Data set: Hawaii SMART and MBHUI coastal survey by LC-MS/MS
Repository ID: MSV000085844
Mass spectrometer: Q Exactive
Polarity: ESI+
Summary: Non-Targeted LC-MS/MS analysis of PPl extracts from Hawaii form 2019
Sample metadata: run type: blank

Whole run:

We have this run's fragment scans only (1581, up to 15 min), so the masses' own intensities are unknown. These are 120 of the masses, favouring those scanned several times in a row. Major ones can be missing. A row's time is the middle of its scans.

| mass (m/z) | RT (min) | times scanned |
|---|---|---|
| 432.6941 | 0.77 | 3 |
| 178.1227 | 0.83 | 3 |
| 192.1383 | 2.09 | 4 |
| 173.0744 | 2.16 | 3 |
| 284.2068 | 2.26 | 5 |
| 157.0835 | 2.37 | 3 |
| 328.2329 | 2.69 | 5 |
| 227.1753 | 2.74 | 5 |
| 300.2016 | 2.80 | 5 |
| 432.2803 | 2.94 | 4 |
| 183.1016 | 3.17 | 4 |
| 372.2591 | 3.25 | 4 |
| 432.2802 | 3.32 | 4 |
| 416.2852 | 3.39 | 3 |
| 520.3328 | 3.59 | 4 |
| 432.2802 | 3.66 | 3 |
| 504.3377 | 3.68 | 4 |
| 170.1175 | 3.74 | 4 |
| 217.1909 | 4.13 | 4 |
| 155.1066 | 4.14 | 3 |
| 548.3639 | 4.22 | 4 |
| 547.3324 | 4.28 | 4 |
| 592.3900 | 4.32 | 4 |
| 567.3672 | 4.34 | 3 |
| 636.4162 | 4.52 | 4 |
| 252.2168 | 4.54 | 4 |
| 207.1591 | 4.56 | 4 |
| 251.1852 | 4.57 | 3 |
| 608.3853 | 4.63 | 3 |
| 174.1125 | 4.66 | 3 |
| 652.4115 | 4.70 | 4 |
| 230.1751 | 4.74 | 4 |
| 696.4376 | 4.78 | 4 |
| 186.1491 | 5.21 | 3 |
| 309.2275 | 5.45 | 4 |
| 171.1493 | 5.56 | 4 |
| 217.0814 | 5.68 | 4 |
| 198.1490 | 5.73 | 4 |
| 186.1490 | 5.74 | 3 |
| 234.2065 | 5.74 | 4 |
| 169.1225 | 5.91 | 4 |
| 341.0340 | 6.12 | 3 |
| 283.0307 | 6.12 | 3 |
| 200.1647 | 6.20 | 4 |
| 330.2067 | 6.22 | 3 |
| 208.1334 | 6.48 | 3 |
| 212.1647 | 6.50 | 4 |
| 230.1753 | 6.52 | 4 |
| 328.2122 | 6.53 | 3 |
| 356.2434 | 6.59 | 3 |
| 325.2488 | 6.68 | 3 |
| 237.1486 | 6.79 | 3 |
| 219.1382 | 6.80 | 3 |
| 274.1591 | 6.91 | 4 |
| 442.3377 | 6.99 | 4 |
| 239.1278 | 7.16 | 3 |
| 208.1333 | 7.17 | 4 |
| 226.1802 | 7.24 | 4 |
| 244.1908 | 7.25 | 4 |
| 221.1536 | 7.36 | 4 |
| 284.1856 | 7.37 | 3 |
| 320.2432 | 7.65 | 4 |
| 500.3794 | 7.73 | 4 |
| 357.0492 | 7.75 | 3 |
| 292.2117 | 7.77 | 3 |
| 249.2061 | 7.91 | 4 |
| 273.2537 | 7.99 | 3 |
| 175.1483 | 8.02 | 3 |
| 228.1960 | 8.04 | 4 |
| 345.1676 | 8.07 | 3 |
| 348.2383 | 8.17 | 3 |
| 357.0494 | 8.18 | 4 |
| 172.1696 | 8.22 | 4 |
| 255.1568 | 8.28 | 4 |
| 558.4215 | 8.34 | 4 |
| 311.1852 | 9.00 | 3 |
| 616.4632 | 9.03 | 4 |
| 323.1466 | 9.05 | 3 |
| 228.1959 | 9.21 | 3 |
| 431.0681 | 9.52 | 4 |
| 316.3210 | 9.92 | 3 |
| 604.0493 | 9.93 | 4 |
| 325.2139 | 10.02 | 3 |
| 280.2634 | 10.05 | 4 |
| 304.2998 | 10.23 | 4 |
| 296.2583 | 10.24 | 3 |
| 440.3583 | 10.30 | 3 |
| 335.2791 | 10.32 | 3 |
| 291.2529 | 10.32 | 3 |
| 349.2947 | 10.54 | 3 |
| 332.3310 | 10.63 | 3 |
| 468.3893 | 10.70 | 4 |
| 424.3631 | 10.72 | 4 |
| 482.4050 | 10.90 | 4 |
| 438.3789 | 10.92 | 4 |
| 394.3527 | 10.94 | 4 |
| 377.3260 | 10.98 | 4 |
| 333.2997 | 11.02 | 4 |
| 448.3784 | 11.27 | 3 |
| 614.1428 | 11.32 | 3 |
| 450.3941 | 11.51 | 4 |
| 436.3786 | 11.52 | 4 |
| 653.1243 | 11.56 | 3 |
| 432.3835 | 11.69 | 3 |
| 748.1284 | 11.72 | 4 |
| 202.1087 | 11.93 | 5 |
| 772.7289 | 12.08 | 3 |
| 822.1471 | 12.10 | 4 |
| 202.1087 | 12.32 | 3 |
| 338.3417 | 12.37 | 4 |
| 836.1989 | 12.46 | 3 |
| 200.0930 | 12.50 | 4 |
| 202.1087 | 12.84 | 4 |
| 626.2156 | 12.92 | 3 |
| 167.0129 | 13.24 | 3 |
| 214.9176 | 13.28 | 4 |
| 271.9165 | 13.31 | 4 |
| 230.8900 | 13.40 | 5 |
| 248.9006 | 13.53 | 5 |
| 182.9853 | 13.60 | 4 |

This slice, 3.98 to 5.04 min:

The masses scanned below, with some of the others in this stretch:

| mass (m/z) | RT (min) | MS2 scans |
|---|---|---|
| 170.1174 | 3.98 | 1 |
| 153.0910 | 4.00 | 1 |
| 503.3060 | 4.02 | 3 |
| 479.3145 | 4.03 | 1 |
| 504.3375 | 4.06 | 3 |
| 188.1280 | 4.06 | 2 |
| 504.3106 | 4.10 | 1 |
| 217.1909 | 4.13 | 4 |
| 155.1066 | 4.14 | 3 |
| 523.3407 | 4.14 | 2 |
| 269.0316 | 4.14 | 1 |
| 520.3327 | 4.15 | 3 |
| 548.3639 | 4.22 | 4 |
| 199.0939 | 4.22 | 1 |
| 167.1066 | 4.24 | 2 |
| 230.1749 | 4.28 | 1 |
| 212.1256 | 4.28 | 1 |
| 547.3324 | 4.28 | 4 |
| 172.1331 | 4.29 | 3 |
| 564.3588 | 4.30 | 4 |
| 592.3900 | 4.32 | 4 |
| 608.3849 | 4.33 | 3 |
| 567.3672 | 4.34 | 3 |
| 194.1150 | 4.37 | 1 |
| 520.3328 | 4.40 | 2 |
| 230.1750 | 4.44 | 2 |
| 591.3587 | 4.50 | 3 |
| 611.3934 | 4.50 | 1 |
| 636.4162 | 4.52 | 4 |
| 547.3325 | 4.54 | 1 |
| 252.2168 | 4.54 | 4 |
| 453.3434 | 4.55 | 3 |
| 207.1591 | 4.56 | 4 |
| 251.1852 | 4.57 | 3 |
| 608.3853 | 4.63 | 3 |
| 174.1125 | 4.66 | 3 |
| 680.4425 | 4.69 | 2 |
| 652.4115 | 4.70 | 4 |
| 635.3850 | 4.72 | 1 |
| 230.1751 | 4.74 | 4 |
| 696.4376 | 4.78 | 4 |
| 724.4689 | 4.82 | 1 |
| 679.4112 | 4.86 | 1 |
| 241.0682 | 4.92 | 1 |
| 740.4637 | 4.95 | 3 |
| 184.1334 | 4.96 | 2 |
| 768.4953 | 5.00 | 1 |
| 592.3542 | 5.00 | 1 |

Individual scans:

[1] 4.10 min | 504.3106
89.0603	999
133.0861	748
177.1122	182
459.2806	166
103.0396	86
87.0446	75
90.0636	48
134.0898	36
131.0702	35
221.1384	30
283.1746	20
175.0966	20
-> [M+H]+ of C22H46O12, probably undecaethylene glycol, OCCOCCOCCOCCOCCOCCOCCOCCOCCOCCOCCO. What was isolated is the M+1 isotope of that ion.

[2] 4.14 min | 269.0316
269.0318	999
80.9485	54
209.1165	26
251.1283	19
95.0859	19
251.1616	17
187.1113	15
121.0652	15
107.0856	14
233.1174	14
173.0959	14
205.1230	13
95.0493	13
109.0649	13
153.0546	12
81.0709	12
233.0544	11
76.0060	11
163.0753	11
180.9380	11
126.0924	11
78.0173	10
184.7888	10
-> Low-mass fragments fit 121.0652 C8H9O+, 109.0649 C7H9O+, 95.0493 C6H7O+.

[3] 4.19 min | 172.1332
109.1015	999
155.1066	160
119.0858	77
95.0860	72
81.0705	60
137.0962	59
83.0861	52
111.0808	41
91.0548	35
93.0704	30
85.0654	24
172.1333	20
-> The ion is C9H18NO2+.

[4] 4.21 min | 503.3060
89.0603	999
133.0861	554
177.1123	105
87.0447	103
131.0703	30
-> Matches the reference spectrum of undecaethylene glycol. Formula C22H46O12, ion [M+H]+, structure OCCOCCOCCOCCOCCOCCOCCOCCOCCOCCOCCO. Class: Organic oxygen compounds / Organooxygen compounds.

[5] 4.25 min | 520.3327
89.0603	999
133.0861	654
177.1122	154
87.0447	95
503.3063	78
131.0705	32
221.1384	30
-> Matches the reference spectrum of undecaethylene glycol. Formula C22H46O12, ion [M+NH4]+, structure OCCOCCOCCOCCOCCOCCOCCOCCOCCOCCOCCO. Compound class: Organic oxygen compounds / Organooxygen compounds.

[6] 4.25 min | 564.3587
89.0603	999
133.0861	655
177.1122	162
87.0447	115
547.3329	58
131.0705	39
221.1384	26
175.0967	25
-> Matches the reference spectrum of dodecaethylene glycol. Formula C24H50O13, ion [M+NH4]+, structure OCCOCCOCCOCCOCCOCCOCCOCCOCCOCCOCCOCCO.

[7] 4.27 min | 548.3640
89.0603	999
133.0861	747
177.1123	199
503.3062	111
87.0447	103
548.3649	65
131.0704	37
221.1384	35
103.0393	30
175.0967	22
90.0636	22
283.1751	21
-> Likely formula C24H50O12 ([M+NH4]+, ion C24H54NO12+).
Possible structures for C24H50O12 [M+NH4]+ (probability): CCOCCOCCOCCOCCOCCOCCOCCOCCOCCOCCOCCO (in silico), p=0.13; not listed, p=0.87

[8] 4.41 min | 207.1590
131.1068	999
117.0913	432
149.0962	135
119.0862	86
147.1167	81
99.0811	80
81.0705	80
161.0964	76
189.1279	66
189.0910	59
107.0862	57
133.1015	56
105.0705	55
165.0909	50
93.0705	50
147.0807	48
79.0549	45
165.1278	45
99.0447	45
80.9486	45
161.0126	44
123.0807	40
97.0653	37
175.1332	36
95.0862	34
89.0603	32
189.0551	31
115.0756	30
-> The ion is C10H23O4+. Class: Organooxygen compounds.

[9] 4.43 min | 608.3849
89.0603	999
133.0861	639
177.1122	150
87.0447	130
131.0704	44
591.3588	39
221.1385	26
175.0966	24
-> [M+NH4]+ of C26H54O14. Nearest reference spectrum HO-PEG13-OH, OCCOCCOCCOCCOCCOCCOCCOCCOCCOCCOCCOCCOCCO; the fit is partial, so an isomer is as likely.

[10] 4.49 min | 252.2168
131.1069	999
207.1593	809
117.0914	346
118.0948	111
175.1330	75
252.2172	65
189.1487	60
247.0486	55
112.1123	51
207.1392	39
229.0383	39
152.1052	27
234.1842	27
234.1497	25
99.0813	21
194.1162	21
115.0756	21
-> Likely formula C12H26O4 ([M+NH4]+, ion C12H30NO4+). Class: Organooxygen compounds.

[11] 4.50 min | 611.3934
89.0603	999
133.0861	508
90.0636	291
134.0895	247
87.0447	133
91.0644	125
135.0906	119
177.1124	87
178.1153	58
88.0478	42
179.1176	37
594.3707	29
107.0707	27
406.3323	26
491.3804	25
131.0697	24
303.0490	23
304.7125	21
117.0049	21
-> Low-mass fragments fit 133.0861 C6H13O3+, 89.0603 C4H9O2+, 87.0447 C4H7O2+.

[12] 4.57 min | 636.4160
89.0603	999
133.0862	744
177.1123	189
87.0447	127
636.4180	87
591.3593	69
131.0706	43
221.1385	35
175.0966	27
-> Likely formula C28H58O14 ([M+NH4]+, ion C28H62NO14+).
Possible structures for C28H58O14 [M+NH4]+ (probability): CCOCCOCCOCCOCCOCCOCCOCCOCCOCCOCCOCCOCCOCCO, p=0.19; OCCOCCOCCOCCOCCOCCOCCCCOCCOCCOCCOCCOCCOCCO (in silico), p=0.13; not listed, p=0.68

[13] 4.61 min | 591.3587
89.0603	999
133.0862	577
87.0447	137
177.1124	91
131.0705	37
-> Level 2: HO-PEG13-OH | C26H54O14 | [M+H]+ | OCCOCCOCCOCCOCCOCCOCCOCCOCCOCCOCCOCCOCCO

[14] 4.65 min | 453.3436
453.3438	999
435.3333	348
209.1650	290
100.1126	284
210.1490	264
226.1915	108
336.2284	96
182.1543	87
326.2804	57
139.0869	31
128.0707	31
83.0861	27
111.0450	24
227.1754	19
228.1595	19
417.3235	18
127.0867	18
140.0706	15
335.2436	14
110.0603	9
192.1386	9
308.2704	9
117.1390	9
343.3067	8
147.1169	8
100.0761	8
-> The ion is C24H45N4O4+. Class: Lactams.

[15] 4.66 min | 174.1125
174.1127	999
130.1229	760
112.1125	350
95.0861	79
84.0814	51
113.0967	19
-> The ion is C8H16NO3+. Possibly formed in the source.

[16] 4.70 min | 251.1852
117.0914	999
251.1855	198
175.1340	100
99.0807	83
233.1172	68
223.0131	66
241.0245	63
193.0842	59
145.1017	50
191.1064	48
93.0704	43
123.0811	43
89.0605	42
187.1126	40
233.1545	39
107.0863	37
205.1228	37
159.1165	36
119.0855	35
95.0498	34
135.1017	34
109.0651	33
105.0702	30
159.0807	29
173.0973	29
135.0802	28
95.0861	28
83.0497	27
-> Likely formula C12H26O5 ([M+H]+, ion C12H27O5+). Class: Organooxygen compounds.
Possible structures for C12H26O5 [M+H]+ (probability): Tetrapropylene glycol, CC(O)COC(C)COC(C)COC(C)CO, p=0.16; 3-[3-[3-(3-hydroxypropoxy)propoxy]propoxy]propan-1-ol, OCCCOCCCOCCCOCCCO, p=0.07; CC(O)COC(C)COCC(C)OCC(C)O, p=0.06; CC(O)COCC(C)OC(C)COCC(C)O, p=0.04; not listed, p=0.67

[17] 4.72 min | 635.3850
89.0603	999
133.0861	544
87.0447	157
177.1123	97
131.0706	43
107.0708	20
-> [M+H]+ of C28H58O15, probably HO-PEG14-OH, OCCOCCOCCOCCOCCOCCOCCOCCOCCOCCOCCOCCOCCOCCO. Class: Organooxygen compounds.
Possible structures for C28H58O15 [M+H]+ (probability): HO-PEG14-OH, OCCOCCOCCOCCOCCOCCOCCOCCOCCOCCOCCOCCOCCOCCO, p=0.83; not listed, p=0.17

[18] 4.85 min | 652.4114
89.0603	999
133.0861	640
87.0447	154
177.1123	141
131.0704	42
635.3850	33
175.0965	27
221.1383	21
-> Elutes with scan 17, and the two masses fit one molecule, C28H58O15, as [M+H]+ there and [M+NH4]+ here. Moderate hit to HO-PEG14-OH, OCCOCCOCCOCCOCCOCCOCCOCCOCCOCCOCCOCCOCCOCCO; C28H58O15 as [M+NH4]+. The formula is firmer than the structure.

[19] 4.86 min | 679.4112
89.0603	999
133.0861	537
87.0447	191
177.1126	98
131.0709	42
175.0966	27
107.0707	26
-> [M+H]+ of C30H62O16, probably HO-PEG15-OH, OCCOCCOCCOCCOCCOCCOCCOCCOCCOCCOCCOCCOCCOCCOCCO. Class: Organooxygen compounds.
Possible structures for C30H62O16 [M+H]+ (probability): HO-PEG15-OH, OCCOCCOCCOCCOCCOCCOCCOCCOCCOCCOCCOCCOCCOCCOCCO, p=0.86; not listed, p=0.14

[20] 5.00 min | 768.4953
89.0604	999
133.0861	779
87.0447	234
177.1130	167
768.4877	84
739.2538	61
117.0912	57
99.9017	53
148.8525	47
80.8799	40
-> Likely formula C34H70O17 ([M+NH4]+, ion C34H74NO17+). Class: Organooxygen compounds.
Possible structures for C34H70O17 [M+NH4]+ (probability): CCOCCOCCOCCOCCOCCOCCOCCOCCOCCOCCOCCOCCOCCOCCOCCOCCO (in silico), p=0.14; not listed, p=0.86

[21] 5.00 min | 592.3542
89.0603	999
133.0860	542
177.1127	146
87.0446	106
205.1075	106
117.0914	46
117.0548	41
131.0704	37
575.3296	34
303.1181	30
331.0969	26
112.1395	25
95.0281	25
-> Likely formula C25H50O14 ([M+NH4]+, ion C25H54NO14+). Class: Carboxylic acids and derivatives.
Possible structures for C25H50O14 [M+NH4]+ (probability): O=C(O)CCOCCOCCOCCOCCOCCOCCOCCOCCOCCOCCOCCO, p=0.13; O=COCCOCCOCCOCCOCCOCCOCCOCCOCCOCCOCCOCCO (in silico), p=0.12; COC(=O)COCCOCCOCCOCCOCCOCCOCCOCCOCCOCCOCCO, p=0.09; not listed, p=0.66

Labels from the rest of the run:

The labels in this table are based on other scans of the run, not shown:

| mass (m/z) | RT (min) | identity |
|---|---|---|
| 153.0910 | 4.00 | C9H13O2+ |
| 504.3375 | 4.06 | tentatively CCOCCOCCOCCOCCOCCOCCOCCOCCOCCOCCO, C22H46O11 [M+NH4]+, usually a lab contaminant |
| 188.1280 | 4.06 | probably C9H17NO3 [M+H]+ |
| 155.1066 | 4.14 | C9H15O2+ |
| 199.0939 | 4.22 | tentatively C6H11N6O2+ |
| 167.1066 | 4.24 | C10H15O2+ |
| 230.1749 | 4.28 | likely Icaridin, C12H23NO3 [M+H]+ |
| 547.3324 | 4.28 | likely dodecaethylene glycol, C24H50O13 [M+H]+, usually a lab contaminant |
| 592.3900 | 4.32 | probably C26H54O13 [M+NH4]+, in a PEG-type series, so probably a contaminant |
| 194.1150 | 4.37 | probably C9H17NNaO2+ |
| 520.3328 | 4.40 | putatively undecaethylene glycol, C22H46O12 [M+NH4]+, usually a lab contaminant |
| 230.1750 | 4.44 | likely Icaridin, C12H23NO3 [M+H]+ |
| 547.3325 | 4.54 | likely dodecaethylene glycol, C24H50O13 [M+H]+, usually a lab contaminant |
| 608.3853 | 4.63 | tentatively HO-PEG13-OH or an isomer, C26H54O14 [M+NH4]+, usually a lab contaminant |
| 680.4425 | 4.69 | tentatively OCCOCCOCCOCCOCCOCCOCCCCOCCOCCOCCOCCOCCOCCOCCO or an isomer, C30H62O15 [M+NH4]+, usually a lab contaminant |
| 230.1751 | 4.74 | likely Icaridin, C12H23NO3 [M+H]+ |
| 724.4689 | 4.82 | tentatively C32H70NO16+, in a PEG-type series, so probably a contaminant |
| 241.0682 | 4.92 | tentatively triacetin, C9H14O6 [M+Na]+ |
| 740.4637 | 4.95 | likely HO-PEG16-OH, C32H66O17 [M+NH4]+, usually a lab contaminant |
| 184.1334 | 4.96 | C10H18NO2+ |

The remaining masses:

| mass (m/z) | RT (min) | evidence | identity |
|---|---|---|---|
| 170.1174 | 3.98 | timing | probably [M+H-H2O]+ of the molecule that gives 188.1280 (C9H17NO3) |
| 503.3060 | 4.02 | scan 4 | putatively undecaethylene glycol, C22H46O12 [M+H]+, usually a lab contaminant |
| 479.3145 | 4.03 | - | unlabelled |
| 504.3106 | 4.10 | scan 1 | perhaps an isotope peak of C22H47O12+ |
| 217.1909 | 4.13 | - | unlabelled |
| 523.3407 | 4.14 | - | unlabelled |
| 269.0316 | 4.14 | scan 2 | unlabelled |
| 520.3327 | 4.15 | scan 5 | putatively undecaethylene glycol, C22H46O12 [M+NH4]+, usually a lab contaminant |
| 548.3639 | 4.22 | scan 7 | probably C24H50O12 [M+NH4]+, in a PEG-type series, so probably a contaminant |
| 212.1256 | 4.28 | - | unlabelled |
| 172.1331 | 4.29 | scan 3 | C9H18NO2+ |
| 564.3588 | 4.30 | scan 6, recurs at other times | putatively dodecaethylene glycol, C24H50O13 [M+NH4]+, usually a lab contaminant (perhaps background, or a peak's tail) |
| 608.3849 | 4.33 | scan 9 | tentatively HO-PEG13-OH or an isomer, C26H54O14 [M+NH4]+, usually a lab contaminant |
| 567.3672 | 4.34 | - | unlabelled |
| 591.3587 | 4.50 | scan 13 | putatively HO-PEG13-OH, C26H54O14 [M+H]+, usually a lab contaminant |
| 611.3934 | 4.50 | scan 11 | unlabelled |
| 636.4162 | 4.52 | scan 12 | probably C28H58O14 [M+NH4]+, in a PEG-type series, so probably a contaminant |
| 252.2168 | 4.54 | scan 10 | probably C12H26O4 [M+NH4]+ |
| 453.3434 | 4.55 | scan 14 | C24H45N4O4+ |
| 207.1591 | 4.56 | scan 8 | C10H23O4+ |
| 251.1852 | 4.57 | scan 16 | probably C12H26O5 [M+H]+ |
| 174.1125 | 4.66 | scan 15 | C8H16NO3+ |
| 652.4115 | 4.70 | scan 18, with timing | probably [M+NH4]+ of the molecule that gives 635.3850 (likely HO-PEG14-OH), usually a lab contaminant |
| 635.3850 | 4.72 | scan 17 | likely HO-PEG14-OH, C28H58O15 [M+H]+, usually a lab contaminant |
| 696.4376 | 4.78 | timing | probably [M+NH4]+ of the molecule that gives 679.4112 (likely HO-PEG15-OH), usually a lab contaminant |
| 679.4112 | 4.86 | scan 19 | likely HO-PEG15-OH, C30H62O16 [M+H]+, usually a lab contaminant |
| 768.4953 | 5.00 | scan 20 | probably C34H70O17 [M+NH4]+, in a PEG-type series, so probably a contaminant |
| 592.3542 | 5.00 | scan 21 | probably C25H50O14 [M+NH4]+ |

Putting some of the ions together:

- At 4.06 min, 2 masses probably come from one molecule, C9H17NO3: 188.1280 [M+H]+ and 170.1174 [M+H-H2O]+.
- At 4.72 min, 2 masses probably come from one molecule, likely HO-PEG14-OH (C28H58O15), usually a lab contaminant: 635.3850 [M+H]+ and 652.4115 [M+NH4]+.
- At 4.86 min, 2 masses probably come from one molecule, likely HO-PEG15-OH (C30H62O16), usually a lab contaminant: 679.4112 [M+H]+ and 696.4376 [M+NH4]+.